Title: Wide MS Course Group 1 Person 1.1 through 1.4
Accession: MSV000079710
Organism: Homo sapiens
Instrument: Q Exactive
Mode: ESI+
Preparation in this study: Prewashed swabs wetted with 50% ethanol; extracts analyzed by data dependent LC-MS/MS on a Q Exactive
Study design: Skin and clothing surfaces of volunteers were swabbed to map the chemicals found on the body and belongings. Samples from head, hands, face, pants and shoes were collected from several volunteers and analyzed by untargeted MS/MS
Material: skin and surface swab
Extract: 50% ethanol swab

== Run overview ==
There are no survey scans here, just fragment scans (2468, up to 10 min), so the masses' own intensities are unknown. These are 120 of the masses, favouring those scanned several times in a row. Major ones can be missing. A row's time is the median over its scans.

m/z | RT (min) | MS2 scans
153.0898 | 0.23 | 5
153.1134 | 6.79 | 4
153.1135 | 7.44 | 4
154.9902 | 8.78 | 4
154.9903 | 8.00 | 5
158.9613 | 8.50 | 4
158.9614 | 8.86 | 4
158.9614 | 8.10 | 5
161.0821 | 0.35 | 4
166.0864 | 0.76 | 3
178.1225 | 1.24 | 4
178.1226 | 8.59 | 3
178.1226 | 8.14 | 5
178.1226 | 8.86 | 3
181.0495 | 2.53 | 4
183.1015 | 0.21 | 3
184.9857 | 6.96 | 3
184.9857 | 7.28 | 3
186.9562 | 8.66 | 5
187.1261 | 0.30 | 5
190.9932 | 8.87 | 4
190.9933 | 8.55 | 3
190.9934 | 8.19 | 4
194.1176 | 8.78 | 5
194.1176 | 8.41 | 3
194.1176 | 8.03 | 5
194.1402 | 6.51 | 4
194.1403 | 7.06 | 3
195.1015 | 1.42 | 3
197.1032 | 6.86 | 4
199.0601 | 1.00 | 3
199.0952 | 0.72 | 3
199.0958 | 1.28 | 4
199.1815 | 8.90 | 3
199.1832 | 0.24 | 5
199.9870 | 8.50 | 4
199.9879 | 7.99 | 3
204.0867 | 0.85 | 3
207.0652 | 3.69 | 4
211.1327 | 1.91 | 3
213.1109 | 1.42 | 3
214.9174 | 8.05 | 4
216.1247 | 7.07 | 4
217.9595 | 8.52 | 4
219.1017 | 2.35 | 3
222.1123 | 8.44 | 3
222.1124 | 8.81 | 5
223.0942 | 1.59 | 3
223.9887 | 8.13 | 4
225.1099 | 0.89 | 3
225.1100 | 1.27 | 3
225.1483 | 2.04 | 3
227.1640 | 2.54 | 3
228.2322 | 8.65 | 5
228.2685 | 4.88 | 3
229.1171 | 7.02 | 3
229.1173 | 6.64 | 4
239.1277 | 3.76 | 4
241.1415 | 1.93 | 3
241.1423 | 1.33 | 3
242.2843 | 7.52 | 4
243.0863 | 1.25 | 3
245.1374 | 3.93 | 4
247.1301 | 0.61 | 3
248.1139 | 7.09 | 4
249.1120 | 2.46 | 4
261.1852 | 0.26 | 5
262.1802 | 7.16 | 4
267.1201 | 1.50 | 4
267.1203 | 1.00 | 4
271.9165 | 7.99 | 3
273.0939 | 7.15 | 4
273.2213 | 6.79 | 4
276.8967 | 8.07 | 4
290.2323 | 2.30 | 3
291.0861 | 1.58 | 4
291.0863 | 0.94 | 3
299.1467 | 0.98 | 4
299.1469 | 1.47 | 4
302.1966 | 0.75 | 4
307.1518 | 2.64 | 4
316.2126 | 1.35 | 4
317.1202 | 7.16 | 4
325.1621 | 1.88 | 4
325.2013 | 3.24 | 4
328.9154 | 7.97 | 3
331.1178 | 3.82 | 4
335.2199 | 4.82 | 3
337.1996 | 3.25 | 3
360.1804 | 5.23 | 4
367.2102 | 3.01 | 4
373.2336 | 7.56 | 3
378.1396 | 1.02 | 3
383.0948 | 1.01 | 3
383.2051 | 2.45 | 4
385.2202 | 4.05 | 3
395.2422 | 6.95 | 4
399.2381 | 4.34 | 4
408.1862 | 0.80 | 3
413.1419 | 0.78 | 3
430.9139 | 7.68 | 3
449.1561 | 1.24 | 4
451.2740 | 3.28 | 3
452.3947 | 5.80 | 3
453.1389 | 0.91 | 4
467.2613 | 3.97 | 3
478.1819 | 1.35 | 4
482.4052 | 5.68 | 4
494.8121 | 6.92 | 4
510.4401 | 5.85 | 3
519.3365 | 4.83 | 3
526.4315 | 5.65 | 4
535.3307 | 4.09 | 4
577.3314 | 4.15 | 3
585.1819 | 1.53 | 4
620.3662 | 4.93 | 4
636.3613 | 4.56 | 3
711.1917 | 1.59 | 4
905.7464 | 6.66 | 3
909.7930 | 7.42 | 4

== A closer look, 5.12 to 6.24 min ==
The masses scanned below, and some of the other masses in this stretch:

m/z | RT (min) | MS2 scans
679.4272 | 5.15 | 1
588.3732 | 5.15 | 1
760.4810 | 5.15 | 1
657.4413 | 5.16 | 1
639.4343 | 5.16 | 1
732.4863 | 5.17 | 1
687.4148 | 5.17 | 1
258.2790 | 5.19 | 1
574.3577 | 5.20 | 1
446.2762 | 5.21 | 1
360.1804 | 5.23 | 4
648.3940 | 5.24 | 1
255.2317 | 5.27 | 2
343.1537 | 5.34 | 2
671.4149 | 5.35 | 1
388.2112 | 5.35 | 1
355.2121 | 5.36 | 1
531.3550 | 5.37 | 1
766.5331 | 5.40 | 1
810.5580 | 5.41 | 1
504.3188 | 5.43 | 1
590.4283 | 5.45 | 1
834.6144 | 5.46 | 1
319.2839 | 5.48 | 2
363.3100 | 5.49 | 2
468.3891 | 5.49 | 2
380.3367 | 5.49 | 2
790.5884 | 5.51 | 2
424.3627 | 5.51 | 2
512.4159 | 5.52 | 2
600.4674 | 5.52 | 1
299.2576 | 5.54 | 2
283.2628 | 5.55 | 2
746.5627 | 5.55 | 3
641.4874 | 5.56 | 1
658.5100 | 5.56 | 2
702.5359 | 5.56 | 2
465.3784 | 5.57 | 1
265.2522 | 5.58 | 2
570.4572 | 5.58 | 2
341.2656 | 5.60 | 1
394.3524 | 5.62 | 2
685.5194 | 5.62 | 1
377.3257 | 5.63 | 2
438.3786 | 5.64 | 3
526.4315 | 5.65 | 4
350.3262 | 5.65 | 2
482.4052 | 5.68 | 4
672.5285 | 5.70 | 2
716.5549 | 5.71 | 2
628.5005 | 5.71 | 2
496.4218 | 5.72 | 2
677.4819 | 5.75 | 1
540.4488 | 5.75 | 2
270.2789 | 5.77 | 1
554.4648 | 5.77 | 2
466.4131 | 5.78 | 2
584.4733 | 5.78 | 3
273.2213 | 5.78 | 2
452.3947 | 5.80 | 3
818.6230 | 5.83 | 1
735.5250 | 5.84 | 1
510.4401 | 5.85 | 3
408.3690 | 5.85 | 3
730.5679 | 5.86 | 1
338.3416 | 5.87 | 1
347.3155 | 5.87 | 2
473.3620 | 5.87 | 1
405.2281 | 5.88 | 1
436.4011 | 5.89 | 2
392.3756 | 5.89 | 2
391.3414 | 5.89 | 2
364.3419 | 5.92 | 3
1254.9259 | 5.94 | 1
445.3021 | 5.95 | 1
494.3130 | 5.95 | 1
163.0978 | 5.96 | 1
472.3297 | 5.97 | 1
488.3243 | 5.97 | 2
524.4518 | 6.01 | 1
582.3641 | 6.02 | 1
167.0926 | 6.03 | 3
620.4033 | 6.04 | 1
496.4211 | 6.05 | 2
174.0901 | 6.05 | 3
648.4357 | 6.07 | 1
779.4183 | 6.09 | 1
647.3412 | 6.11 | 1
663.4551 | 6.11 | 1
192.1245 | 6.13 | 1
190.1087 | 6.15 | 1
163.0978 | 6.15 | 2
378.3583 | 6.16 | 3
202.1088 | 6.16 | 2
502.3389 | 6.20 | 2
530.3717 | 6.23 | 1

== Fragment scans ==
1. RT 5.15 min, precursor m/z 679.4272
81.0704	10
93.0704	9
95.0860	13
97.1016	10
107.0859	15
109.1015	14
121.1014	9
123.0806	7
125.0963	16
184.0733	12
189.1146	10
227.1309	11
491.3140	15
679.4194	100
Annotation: By mass alone: 109.1015 C8H13+, 107.0859 C8H11+, 97.1016 C7H13+, 95.0860 C7H11+, 81.0704 C6H9+. No confident formula. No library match.

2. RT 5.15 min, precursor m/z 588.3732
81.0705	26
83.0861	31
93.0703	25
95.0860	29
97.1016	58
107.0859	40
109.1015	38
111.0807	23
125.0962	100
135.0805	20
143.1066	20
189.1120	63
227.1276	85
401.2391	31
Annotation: Ion C30H54NO10+, likely [M+NH4]+ of C30H50O10; structure open. A better scan would help confirm this.

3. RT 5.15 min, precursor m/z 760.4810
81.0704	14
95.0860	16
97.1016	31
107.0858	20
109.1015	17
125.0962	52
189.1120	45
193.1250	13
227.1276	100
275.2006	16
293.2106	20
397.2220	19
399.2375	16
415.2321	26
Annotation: Ion C39H70NO13+, likely [M+NH4]+ of C39H66O13; structure open. A better scan would help confirm this.

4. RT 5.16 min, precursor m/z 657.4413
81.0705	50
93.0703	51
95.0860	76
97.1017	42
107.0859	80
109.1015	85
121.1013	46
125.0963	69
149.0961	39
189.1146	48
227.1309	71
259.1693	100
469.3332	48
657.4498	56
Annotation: By mass alone: 109.1015 C8H13+, 107.0859 C8H11+, 95.0860 C7H11+, 93.0703 C7H9+, 81.0705 C6H9+. No confident formula. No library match.

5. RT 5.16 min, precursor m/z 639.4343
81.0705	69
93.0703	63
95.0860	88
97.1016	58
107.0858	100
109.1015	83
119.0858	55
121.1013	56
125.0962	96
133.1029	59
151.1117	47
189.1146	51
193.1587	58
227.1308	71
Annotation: By mass alone: 109.1015 C8H13+, 107.0858 C8H11+, 95.0860 C7H11+, 93.0703 C7H9+, 81.0705 C6H9+. Tentative formulas, best first: C31H64N2O9P+ 0.19. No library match.

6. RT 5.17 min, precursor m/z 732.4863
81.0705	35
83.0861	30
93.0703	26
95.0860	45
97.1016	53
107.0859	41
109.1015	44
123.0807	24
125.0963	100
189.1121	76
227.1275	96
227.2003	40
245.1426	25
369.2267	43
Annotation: By mass alone: 109.1015 C8H13+, 107.0859 C8H11+, 97.1016 C7H13+, 95.0860 C7H11+, 81.0705 C6H9+. Tentative formulas, best first: C38H70NO12+ 0.11. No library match.

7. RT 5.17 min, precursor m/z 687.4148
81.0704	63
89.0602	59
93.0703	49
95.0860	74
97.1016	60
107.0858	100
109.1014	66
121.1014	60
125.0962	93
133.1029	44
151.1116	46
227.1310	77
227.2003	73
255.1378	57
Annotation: By mass alone: 109.1014 C8H13+, 107.0858 C8H11+, 97.1016 C7H13+, 95.0860 C7H11+, 81.0704 C6H9+. No confident formula. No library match.

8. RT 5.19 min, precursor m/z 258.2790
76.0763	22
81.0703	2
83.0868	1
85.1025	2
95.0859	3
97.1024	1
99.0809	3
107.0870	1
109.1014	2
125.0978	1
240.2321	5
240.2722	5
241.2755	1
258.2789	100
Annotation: Ion formula C16H36NO+; adduct and structure open. A better scan would help confirm this.

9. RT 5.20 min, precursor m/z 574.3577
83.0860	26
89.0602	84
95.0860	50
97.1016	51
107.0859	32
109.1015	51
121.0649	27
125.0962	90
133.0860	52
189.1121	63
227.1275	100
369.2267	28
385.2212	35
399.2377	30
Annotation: Best ion formula, uncertain: C29H52NO10+. Another ion of the same compound would help confirm this.

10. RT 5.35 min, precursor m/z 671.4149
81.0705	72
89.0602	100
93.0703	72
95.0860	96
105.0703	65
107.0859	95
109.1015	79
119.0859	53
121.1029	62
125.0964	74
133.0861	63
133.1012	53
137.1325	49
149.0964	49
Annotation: By mass alone: 109.1015 C8H13+, 107.0859 C8H11+, 95.0860 C7H11+, 89.0602 C4H9O2+, 81.0705 C6H9+. Commonly read as 89.0602 (polyethylene glycol unit), though other structures fit. Tentative formulas, best first: C39H59O9+ 0.69. Top candidate: [M+H]+ of C39H58O9. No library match.

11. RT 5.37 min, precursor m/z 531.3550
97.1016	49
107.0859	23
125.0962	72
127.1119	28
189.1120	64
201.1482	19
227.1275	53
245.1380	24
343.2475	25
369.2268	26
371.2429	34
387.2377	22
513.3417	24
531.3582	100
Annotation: By mass alone: 127.1119 C8H15O+, 107.0859 C8H11+, 97.1016 C7H13+. Tentative formulas, best first: C28H51O9+ 0.59. Top candidate: [M+H]+ of C28H50O9. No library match.

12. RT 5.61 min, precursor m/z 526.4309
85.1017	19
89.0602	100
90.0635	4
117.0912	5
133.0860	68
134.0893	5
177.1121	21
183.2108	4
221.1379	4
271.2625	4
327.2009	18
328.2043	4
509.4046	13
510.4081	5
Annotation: Ion C27H60NO8+, likely [M+NH4]+ of C27H56O8; structure open. Likely class: Organooxygen compounds.
Chance of each structure for C27H56O8 [M+NH4]+:
CCCCCCCCCCCCCOCCOCCOCCOCCOCCOCCOCCO (19%)
CCCCCCCCCCCC(C)OCCOCCOCCOCCOCCOCCOCCO (in silico) (10%)
none of these (71%)

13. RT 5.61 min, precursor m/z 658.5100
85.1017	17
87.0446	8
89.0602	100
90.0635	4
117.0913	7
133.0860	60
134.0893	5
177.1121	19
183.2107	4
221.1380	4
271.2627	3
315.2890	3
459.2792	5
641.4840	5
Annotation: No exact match. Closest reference: Polidocanol, CCCCCCCCCCCCOCCOCCOCCOCCOCCOCCOCCOCCOCCO ([M+NH4]+ 600.4681), shifted by +58.0419 (+C3H6O). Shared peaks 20, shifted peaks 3. Likely C33H68O11, observed as [M+NH4]+. The scaffold is a hypothesis.

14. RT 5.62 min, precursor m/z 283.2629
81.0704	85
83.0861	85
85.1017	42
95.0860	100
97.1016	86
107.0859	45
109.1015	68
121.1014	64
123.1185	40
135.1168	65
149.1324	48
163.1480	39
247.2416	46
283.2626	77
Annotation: C18H34O2, [M+H]+: FA 18:1 or an isomer (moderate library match). Double-bond position and branching are not determined.

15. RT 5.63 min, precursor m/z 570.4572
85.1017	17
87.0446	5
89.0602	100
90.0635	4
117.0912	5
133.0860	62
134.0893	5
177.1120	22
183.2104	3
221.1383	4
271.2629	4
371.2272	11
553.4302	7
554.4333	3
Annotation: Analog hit: Polidocanol | CCCCCCCCCCCCOCCOCCOCCOCCOCCOCCOCCOCCOCCO | [M+NH4]+ | delta -30.0106 | -CH2O. 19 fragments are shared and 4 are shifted. That gives C29H60O9 ([M+NH4]+). The link is tentative.

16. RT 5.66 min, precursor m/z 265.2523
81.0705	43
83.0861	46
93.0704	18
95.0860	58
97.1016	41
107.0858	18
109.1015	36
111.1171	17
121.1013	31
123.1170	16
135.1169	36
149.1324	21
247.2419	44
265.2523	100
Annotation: Appears at about the same time as scan 14, and together they fit one molecule, C18H34O2, as [M+H]+ there and [M+H-H2O]+ here. So this ion is probably C18H33O+.

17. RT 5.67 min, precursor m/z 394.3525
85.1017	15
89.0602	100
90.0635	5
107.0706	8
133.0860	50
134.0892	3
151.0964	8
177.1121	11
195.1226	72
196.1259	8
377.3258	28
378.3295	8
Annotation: Ion C21H48NO5+, likely [M+NH4]+ of C21H44O5; structure open. Likely class: Organooxygen compounds.

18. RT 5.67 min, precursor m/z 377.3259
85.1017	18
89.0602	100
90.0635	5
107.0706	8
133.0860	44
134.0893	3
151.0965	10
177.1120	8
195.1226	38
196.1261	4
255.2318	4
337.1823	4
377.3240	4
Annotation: Comes out with scan 17, and together they fit one molecule, C21H44O5, as [M+NH4]+ there and [M+H]+ here. That would make the ion C21H45O5+.
Chance of each structure for C21H44O5 [M+H]+:
2-[2-[2-(2-tridecoxyethoxy)ethoxy]ethoxy]ethanol, CCCCCCCCCCCCCOCCOCCOCCOCCO (43%)
2-[2-[2-[2-(11-methyldodecoxy)ethoxy]ethoxy]ethoxy]ethanol, CC(C)CCCCCCCCCCOCCOCCOCCOCCO (5%)
none of these (52%)

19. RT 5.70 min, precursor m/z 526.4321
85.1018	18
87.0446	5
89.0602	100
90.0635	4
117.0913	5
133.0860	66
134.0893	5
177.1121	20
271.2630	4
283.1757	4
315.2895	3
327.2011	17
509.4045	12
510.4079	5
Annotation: Ion C27H60NO8+, likely [M+NH4]+ of C27H56O8; structure open. Likely class: Organooxygen compounds.
Chance of each structure for C27H56O8 [M+NH4]+:
CCCCCCCCCCCCCOCCOCCOCCOCCOCCOCCOCCO (19%)
CCCCCCCCCCCC(C)OCCOCCOCCOCCOCCOCCOCCO (in silico) (10%)
none of these (71%)

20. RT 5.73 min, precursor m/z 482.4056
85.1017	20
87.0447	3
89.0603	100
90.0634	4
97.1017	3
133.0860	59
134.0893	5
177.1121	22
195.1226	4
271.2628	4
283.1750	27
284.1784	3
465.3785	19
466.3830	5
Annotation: Ion C25H56NO7+, likely [M+NH4]+ of C25H52O7; structure open. Likely class: Organooxygen compounds.

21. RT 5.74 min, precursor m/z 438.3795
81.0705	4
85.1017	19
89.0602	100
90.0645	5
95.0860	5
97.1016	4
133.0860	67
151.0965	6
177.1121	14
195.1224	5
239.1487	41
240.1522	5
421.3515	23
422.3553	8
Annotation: Ion C23H52NO6+, likely [M+NH4]+ of C23H48O6; structure open.

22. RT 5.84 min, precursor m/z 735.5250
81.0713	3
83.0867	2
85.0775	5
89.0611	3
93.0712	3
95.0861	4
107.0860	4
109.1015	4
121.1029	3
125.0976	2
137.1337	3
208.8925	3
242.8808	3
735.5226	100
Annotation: Best ion formula, uncertain: C37H76NaO12+. Another ion of the same compound would help confirm this.

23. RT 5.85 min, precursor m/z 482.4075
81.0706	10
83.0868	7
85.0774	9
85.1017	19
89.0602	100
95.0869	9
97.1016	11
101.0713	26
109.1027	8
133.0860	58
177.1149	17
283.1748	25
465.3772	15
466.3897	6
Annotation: Ion C25H56NO7+, likely [M+NH4]+ of C25H52O7; structure open.

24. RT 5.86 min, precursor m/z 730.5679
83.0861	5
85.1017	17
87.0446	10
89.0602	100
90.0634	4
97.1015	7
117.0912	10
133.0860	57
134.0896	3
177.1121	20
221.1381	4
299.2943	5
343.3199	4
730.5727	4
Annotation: [M+NH4]+ of C37H76O12; a weak lead is CCCCCCCCCCCCCCCOCCOCCOCCOCCOCCOCCOCCOCCOCCOCCOCCO or something close to it. Likely class: Organooxygen compounds.
Chance of each structure for C37H76O12 [M+NH4]+:
CCCCCCCCCCCCCCCOCCOCCOCCOCCOCCOCCOCCOCCOCCOCCOCCO (41%)
none of these (59%)

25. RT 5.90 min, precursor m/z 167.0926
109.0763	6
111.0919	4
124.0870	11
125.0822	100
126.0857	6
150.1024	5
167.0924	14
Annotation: Ion C7H11N4O+, likely [M+H]+ of C7H10N4O; structure open.
Chance of each structure for C7H10N4O [M+H]+:
CC(=O)Nc1nc(C)nc(C)n1 (in silico) (6%)
CC(=O)Nc1nnc(C)c(C)n1 (in silico) (5%)
N-[6-(methylamino)pyrimidin-4-yl]acetamide, CNc1cc(NC(C)=O)ncn1 (4%)
none of these (85%)

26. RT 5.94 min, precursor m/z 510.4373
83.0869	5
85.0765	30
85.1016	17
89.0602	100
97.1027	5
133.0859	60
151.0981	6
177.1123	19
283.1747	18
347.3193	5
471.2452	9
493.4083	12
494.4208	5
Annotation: Ion C27H60NO7+, likely [M+NH4]+ of C27H56O7; structure open.
Chance of each structure for C27H56O7 [M+NH4]+:
CCCCCCCCCCCCCCCOCCOCCOCCOCCOCCOCCO (50%)
none of these (50%)

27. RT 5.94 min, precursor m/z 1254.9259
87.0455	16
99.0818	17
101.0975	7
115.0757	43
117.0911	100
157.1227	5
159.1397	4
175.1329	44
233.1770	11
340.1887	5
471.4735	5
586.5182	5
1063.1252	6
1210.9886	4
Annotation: By mass alone: 117.0911 C6H13O2+, 115.0757 C6H11O2+. No confident formula. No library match.

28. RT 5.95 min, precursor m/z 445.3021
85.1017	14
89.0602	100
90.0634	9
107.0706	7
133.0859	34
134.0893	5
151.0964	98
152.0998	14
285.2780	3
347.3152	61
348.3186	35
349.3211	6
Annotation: [M+NH4]+ of C20H42O7S; a weak lead is 2-[2-(2-tetradecoxyethoxy)ethoxy]ethyl hydrogen sulfate, CCCCCCCCCCCCCCOCCOCCOCCOS(=O)(=O)O or something close to it. What was isolated is the M+1 isotope of that ion.

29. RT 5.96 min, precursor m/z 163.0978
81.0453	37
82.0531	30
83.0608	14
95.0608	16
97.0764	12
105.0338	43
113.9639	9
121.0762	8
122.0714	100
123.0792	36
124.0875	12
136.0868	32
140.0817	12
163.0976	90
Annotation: Ion formula C8H11N4+; adduct and structure open.

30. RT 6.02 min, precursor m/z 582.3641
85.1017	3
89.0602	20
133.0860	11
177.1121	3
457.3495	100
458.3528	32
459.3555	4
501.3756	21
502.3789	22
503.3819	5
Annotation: By mass alone: 133.0860 C6H13O3+, 89.0602 C4H9O2+. Commonly read as 89.0602 (polyethylene glycol unit), though other structures fit. No confident formula. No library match.

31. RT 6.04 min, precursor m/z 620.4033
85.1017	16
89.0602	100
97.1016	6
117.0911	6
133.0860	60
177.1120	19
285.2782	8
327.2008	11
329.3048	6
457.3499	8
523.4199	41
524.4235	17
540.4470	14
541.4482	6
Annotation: Precursor loses SO3 to 540.4470. Likely CCCCCCCCCCCCCCOCCOCCOCCOCCOCCOCCOCCOS(=O)(=O)O or a close isomer (C28H58O11S, [M+NH4]+).

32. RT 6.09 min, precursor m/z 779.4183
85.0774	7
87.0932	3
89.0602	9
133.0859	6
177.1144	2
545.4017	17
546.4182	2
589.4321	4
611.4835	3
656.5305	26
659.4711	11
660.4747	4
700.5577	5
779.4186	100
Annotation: By mass alone: 133.0859 C6H13O3+, 89.0602 C4H9O2+. Commonly read as 133.0859 (polyethylene glycol unit), 89.0602 (polyethylene glycol unit), though other structures fit. No confident formula. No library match.

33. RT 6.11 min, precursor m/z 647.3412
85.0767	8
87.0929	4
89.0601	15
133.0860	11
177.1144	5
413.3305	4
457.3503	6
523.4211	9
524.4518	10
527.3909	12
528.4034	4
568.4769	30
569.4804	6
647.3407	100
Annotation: Elutes with scan 31, and the two masses fit one molecule, C28H58O11S, as [M+NH4]+ there and [M+2Na-H]+ here. From this scan alone: By mass alone: 133.0860 C6H13O3+, 89.0601 C4H9O2+, 85.0767 C4H9N2+. Commonly read as 133.0860 (polyethylene glycol unit), 89.0601 (polyethylene glycol unit), though other structures fit. No confident formula. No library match.

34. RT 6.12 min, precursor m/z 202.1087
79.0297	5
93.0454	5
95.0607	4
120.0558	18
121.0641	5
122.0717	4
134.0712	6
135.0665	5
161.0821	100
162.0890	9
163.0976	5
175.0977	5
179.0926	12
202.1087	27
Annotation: Ion formula C10H12N5+; adduct and structure open.

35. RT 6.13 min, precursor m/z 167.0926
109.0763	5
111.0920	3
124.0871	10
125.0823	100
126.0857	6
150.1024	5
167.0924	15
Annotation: Ion C7H11N4O+, likely [M+H]+ of C7H10N4O; structure open.
Chance of each structure for C7H10N4O [M+H]+:
CC(=O)Nc1nc(C)nc(C)n1 (in silico) (6%)
CC(=O)Nc1nnc(C)c(C)n1 (in silico) (5%)
N-[6-(methylamino)pyrimidin-4-yl]acetamide, CNc1cc(NC(C)=O)ncn1 (4%)
none of these (85%)

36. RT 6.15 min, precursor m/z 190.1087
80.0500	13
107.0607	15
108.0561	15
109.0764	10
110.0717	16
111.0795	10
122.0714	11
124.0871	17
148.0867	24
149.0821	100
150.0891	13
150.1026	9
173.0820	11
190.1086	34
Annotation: Ion formula C9H12N5+; adduct and structure open.

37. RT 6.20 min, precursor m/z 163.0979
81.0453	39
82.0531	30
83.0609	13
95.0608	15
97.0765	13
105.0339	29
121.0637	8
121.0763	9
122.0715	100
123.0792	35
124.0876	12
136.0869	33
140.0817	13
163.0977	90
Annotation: Ion formula C8H11N4+; adduct and structure open.

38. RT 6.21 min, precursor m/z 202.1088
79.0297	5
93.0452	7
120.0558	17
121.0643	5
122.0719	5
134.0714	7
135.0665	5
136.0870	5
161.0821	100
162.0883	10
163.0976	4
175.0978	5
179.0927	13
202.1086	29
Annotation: Ion formula C10H12N5+; adduct and structure open.

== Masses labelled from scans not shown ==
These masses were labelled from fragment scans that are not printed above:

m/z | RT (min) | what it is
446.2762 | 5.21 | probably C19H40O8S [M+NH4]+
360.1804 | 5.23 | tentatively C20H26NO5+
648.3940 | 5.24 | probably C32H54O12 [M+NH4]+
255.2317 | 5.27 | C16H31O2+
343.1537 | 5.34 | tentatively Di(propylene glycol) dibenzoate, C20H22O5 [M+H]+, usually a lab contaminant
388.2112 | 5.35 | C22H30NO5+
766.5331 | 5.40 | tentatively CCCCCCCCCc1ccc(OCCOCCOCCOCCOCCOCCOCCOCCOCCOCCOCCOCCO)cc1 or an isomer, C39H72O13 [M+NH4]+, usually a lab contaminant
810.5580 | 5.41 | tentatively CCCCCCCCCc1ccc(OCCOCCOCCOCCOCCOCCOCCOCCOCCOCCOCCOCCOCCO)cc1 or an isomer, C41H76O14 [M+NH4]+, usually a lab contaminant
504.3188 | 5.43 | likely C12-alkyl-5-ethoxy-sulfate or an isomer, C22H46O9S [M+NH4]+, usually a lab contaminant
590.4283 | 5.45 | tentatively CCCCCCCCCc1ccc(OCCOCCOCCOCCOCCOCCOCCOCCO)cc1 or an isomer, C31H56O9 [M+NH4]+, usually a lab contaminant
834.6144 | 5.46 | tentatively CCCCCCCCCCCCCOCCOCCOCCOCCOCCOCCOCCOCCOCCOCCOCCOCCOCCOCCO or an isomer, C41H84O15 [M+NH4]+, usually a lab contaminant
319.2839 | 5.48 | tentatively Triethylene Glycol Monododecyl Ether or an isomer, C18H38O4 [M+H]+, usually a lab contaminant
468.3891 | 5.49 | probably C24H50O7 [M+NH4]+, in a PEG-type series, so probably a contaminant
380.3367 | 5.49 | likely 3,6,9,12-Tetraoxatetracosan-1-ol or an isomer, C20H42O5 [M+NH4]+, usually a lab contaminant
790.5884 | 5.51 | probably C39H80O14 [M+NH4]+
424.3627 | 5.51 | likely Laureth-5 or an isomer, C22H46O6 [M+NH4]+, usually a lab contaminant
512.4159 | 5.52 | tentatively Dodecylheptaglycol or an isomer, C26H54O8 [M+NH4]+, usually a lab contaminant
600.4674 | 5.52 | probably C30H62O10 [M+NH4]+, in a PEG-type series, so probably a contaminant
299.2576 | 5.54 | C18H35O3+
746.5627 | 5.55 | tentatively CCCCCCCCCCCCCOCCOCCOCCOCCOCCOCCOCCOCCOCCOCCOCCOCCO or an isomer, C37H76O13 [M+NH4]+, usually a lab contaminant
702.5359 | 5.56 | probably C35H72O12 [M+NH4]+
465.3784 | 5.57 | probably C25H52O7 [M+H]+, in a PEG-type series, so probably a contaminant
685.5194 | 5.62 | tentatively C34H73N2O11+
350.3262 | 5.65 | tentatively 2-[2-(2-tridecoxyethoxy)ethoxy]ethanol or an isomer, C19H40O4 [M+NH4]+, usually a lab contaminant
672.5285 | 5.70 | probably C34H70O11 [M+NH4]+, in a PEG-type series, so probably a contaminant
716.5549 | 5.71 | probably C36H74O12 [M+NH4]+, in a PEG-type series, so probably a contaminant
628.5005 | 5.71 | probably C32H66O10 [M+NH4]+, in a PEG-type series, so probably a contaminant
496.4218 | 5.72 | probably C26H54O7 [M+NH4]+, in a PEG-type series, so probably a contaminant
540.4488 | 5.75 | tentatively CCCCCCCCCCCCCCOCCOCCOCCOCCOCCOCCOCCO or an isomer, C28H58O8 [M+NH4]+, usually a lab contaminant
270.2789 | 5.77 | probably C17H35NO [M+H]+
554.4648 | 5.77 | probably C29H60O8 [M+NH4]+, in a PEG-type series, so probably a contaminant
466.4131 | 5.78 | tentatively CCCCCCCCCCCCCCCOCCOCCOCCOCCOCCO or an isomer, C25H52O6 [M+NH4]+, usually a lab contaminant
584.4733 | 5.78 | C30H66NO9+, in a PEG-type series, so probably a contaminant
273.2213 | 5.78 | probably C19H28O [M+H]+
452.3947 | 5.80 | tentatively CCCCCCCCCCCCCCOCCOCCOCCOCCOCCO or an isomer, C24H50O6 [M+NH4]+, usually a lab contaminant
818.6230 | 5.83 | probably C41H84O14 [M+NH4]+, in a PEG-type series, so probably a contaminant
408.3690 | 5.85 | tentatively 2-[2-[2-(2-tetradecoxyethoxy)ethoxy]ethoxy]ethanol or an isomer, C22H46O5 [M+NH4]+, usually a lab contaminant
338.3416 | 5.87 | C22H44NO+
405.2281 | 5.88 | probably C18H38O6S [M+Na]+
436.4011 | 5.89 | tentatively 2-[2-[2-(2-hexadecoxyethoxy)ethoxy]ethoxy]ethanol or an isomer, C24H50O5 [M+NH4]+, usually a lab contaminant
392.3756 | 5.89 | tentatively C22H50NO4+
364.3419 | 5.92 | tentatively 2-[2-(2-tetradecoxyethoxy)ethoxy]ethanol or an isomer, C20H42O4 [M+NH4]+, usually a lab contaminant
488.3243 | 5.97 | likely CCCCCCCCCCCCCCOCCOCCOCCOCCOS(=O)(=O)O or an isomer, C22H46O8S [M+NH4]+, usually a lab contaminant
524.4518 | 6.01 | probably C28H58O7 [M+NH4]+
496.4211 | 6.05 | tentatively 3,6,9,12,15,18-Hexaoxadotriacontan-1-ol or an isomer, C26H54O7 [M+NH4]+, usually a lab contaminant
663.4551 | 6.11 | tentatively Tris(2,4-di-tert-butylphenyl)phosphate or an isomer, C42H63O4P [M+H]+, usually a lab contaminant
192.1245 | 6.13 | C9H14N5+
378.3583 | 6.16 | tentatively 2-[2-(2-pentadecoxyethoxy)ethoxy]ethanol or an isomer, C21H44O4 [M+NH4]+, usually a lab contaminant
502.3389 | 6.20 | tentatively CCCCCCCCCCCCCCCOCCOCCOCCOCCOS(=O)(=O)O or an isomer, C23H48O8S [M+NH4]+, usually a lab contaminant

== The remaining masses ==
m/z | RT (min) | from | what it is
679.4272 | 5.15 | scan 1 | unlabelled
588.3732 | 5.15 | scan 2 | probably C30H50O10 [M+NH4]+
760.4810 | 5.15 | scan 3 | probably C39H66O13 [M+NH4]+
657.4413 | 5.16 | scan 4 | unlabelled
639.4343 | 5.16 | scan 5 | unlabelled
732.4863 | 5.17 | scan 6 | unlabelled
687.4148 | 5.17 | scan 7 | unlabelled
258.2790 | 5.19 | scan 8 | probably C16H36NO+
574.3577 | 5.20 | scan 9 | tentatively C29H52NO10+
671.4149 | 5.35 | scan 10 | unlabelled
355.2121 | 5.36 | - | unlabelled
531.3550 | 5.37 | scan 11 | unlabelled
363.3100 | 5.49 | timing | probably [M+H]+ of the molecule that gives 380.3367 (likely 3,6,9,12-Tetraoxatetracosan-1-ol or an isomer), usually a lab contaminant
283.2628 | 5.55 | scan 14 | tentatively FA 18:1 or an isomer, C18H34O2 [M+H]+
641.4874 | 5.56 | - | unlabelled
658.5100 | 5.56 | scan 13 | probably C33H68O11 [M+NH4]+
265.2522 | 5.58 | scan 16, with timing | probably [M+H-H2O]+ of the molecule that gives 283.2628 (tentatively FA 18:1 or an isomer)
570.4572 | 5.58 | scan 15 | probably C29H60O9 [M+NH4]+, in a PEG-type series, so probably a contaminant
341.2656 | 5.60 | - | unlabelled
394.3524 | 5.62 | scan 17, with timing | probably [M+NH4]+ of the molecule that gives 377.3257 (C21H44O5), in a PEG-type series, so probably a contaminant
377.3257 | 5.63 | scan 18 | probably C21H44O5 [M+H]+, in a PEG-type series, so probably a contaminant
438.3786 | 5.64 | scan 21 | probably C23H48O6 [M+NH4]+, in a PEG-type series, so probably a contaminant
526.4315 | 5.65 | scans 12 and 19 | probably C27H56O8 [M+NH4]+, in a PEG-type series, so probably a contaminant
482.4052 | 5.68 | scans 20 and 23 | probably C25H52O7 [M+NH4]+, in a PEG-type series, so probably a contaminant
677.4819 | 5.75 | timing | probably [M+Na]+ of the molecule that gives 672.5285 (C34H70O11), in a PEG-type series, so probably a contaminant
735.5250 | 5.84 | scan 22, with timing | probably [M+Na]+ of the molecule that gives 730.5679 (C37H76O12), usually a lab contaminant
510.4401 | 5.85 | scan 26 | probably C27H56O7 [M+NH4]+, in a PEG-type series, so probably a contaminant
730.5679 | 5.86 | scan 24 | tentatively CCCCCCCCCCCCCCCOCCOCCOCCOCCOCCOCCOCCOCCOCCOCCOCCO or an isomer, C37H76O12 [M+NH4]+, usually a lab contaminant
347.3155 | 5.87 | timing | probably [M+H]+ of the molecule that gives 364.3419 (tentatively 2-[2-(2-tetradecoxyethoxy)ethoxy]ethanol or an isomer), usually a lab contaminant
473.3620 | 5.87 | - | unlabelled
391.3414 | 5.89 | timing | probably [M+H]+ of the molecule that gives 408.3690 (C22H46O5), usually a lab contaminant
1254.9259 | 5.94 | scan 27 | unlabelled
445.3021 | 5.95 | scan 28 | perhaps an isotope peak of C20H46NO7S+
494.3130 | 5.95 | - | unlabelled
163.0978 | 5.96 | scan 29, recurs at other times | C8H11N4+ (perhaps background, or a peak's tail)
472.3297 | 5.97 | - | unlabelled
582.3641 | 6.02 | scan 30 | unlabelled
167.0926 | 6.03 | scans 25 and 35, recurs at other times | probably C7H10N4O [M+H]+ (perhaps background, or a peak's tail)
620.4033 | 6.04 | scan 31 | likely CCCCCCCCCCCCCCOCCOCCOCCOCCOCCOCCOCCOS(=O)(=O)O or an isomer, C28H58O11S [M+NH4]+, usually a lab contaminant
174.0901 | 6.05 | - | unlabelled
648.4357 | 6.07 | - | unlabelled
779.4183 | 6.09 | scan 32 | unlabelled
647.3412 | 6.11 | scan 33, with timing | probably [M+2Na-H]+ of the molecule that gives 620.4033 (C28H58O11S), usually a lab contaminant
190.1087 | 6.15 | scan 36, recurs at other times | C9H12N5+ (perhaps background, or a peak's tail)
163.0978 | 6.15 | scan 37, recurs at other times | C8H11N4+ (perhaps background, or a peak's tail)
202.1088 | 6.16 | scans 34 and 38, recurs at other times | C10H12N5+ (perhaps background, or a peak's tail)
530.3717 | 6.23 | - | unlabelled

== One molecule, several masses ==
- At 5.49 min, 2 masses probably come from one molecule, likely 3,6,9,12-Tetraoxatetracosan-1-ol or an isomer (C20H42O5), usually a lab contaminant: 380.3367 [M+NH4]+ and 363.3100 [M+H]+.
- At 5.55 min, 2 masses probably come from one molecule, tentatively FA 18:1 or an isomer (C18H34O2): 283.2628 [M+H]+ and 265.2522 [M+H-H2O]+.
- At 5.63 min, 2 masses probably come from one molecule, C21H44O5, in a PEG-type series, so probably a contaminant: 377.3257 [M+H]+ and 394.3524 [M+NH4]+.
- At 5.70 min, 2 masses probably come from one molecule, C34H70O11, in a PEG-type series, so probably a contaminant: 672.5285 [M+NH4]+ and 677.4819 [M+Na]+.
- At 5.85 min, 2 masses probably come from one molecule, tentatively 2-[2-[2-(2-tetradecoxyethoxy)ethoxy]ethoxy]ethanol or an isomer (C22H46O5), usually a lab contaminant: 408.3690 [M+NH4]+ and 391.3414 [M+H]+.
- At 5.86 min, 2 masses probably come from one molecule, tentatively CCCCCCCCCCCCCCCOCCOCCOCCOCCOCCOCCOCCOCCOCCOCCOCCO or an isomer (C37H76O12), usually a lab contaminant: 730.5679 [M+NH4]+ and 735.5250 [M+Na]+.
- At 5.92 min, 2 masses probably come from one molecule, tentatively 2-[2-(2-tetradecoxyethoxy)ethoxy]ethanol or an isomer (C20H42O4), usually a lab contaminant: 364.3419 [M+NH4]+ and 347.3155 [M+H]+.
- At 6.04 min, 2 masses probably come from one molecule, likely CCCCCCCCCCCCCCOCCOCCOCCOCCOCCOCCOCCOS(=O)(=O)O or an isomer (C28H58O11S), usually a lab contaminant: 620.4033 [M+NH4]+ and 647.3412 [M+2Na-H]+.